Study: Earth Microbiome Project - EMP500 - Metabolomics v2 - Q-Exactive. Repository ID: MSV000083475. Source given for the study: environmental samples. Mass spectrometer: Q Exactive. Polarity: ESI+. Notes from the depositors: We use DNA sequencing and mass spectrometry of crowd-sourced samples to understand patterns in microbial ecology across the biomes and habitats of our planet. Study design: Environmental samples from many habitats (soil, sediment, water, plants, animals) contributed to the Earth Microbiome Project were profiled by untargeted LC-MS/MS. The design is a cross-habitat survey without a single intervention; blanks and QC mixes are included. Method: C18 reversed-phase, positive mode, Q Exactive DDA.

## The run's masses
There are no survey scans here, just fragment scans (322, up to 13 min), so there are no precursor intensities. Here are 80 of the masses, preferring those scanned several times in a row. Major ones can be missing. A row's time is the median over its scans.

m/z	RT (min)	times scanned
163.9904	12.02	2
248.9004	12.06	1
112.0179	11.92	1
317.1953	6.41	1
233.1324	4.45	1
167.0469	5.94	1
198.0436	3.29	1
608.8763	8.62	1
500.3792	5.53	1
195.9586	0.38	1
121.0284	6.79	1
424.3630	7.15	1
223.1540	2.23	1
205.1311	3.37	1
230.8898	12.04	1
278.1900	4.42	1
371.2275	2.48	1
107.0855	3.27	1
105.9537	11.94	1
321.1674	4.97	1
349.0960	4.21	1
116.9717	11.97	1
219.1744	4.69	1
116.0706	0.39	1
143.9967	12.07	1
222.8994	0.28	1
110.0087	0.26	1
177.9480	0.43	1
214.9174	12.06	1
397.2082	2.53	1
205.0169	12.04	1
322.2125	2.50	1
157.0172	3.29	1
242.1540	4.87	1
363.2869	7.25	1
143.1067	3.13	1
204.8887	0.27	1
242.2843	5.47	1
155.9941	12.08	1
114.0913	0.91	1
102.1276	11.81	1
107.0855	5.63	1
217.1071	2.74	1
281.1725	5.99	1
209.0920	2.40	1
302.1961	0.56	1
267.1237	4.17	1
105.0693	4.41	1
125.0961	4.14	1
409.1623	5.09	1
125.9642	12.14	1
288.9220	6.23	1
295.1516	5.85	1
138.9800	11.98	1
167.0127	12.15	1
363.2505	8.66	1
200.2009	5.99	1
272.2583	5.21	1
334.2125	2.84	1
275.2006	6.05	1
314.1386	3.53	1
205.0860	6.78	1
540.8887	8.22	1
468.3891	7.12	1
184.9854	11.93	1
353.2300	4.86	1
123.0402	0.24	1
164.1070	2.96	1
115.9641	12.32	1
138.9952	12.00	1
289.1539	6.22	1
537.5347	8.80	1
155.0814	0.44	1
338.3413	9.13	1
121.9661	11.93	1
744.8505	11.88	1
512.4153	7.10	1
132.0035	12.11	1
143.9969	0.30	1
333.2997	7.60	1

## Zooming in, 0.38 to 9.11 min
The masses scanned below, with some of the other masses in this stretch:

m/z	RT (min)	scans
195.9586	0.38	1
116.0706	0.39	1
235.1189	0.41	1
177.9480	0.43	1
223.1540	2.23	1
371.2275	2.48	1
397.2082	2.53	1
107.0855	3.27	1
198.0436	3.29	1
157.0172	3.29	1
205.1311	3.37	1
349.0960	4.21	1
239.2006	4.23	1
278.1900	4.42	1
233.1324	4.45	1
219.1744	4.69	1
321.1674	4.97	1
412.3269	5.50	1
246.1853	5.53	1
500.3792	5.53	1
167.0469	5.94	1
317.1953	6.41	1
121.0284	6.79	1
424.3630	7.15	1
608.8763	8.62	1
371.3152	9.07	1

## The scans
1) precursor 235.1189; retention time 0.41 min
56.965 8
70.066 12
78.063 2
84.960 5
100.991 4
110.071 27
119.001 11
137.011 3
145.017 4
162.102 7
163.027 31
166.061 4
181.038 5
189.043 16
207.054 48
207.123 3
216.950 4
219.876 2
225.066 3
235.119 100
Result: Ion formula probably C11H15N4O2+.

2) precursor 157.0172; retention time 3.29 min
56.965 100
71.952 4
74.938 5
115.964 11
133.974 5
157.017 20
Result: Reads as inorganic or metal-containing ion.

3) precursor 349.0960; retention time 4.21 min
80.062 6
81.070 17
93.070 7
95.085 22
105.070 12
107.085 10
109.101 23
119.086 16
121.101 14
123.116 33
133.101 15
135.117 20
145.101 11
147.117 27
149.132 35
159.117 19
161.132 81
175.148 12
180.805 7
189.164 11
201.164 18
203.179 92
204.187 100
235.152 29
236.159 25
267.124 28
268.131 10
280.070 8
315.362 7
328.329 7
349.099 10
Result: By mass alone: 161.132 C12H17+, 159.117 C12H15+, 149.132 C11H17+, 147.117 C11H15+, 145.101 C11H13+, 135.117 C10H15+, 133.101 C10H13+, 123.116 C9H15+, 121.101 C9H13+, 119.086 C9H11+, 109.101 C8H13+, 107.085 C8H11+, 105.070 C8H9+, 95.085 C7H11+, 93.070 C7H9+, 81.070 C6H9+.

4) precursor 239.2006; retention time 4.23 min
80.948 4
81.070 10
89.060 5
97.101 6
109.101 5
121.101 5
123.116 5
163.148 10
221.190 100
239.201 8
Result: Ion C15H27O2+, likely [M+H]+ of C15H26O2; structure open.
Annotated peaks: 81.070 C6H9+; 97.101 C7H13+; 109.101 C8H13+; 121.101 C9H13+; 123.116 C9H15+; 163.148 C12H19+ (loss of C3H8O2); 221.190 C15H25O+ (loss of H2O); 239.201 C15H27O2+ precursor

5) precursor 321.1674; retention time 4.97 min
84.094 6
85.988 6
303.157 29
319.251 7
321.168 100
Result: The ion is C16H26NaO5+.
Annotated peaks: 303.157 C16H24NaO4+ (loss of H2O); 321.168 C16H26NaO5+ precursor

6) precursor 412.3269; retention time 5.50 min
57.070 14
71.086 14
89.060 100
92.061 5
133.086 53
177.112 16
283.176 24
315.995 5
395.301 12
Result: Ion C20H46NO7+, likely [M+NH4]+ of C20H42O7; structure open. Likely class: Organooxygen compounds.
Annotated peaks: 57.070 C4H9+; 71.086 C5H11+; 89.060 C4H9O2+; 133.086 C6H13O3+; 177.112 C8H17O4+; 283.176 C12H27O7+; 395.301 C20H43O7+ (loss of NH3)
Structure candidates for C20H42O7 [M+NH4]+, most likely first: CCCCCCCCOCCOCCOCCOCCOCCOCCO 47%; CCCCC(CC)COCCOCCOCCOCCOCCOCCO 4%; none of these 49%

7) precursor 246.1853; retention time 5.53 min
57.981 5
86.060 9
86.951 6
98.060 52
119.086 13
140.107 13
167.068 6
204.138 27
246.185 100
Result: The ion is C16H24NO+.
Annotated peaks: 86.060 C4H8NO+; 98.060 C5H8NO+; 119.086 C9H11+; 140.107 C8H14NO+; 204.138 C13H18NO+ (loss of C3H6); 246.185 C16H24NO+ precursor

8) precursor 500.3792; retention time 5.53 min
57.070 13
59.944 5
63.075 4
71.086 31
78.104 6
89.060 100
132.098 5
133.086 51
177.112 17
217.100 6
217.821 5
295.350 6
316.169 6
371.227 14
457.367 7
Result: Ion C24H54NO9+, likely [M+NH4]+ of C24H50O9; structure open. Likely class: Organooxygen compounds.
Annotated peaks: 57.070 C4H9+; 71.086 C5H11+; 89.060 C4H9O2+; 133.086 C6H13O3+; 177.112 C8H17O4+; 371.227 C16H35O9+

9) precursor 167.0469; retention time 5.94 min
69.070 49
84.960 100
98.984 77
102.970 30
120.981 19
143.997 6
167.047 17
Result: Ion formula probably C5H12O4P+. Another ion of the same compound would help confirm this. Some main peaks are unassigned, so the spectrum may be mixed.

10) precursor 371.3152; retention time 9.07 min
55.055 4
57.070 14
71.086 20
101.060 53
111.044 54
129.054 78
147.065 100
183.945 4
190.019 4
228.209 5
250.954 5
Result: Putatively Di(2-ethylhexyl) adipate (C22H42O4, [M+H]+): CCCCC(CC)COC(=O)CCCCC(=O)OCC(CC)CCCC.
Annotated peaks: 55.055 C4H7+; 57.070 C4H9+; 71.086 C5H11+; 101.060 C5H9O2+; 111.044 C6H7O2+; 129.054 C6H9O3+; 147.065 C6H11O4+

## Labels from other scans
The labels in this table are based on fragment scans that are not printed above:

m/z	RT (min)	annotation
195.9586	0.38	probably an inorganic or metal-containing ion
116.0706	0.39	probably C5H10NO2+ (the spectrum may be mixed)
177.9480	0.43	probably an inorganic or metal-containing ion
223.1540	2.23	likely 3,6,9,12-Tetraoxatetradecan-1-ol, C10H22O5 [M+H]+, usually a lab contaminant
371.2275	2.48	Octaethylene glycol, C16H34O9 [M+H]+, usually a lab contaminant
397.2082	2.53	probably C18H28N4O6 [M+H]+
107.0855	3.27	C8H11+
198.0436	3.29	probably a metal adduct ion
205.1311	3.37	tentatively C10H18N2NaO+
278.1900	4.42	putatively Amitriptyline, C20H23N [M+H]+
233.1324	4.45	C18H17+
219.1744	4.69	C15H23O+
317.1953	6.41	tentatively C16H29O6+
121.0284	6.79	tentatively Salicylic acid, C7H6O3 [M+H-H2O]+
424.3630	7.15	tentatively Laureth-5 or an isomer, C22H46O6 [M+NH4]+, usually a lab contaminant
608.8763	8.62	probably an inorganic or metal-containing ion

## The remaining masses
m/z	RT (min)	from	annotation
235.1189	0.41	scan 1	tentatively C11H15N4O2+
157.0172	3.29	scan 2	probably an inorganic or metal-containing ion
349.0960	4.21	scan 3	unlabelled
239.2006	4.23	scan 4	probably C15H26O2 [M+H]+
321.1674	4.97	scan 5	C16H26NaO5+
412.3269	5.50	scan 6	probably C20H42O7 [M+NH4]+
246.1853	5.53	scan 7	C16H24NO+
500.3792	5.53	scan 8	probably C24H50O9 [M+NH4]+
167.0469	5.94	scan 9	tentatively C5H12O4P+ (the spectrum may be mixed)
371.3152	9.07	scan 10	putatively Di(2-ethylhexyl) adipate, C22H42O4 [M+H]+, usually a lab contaminant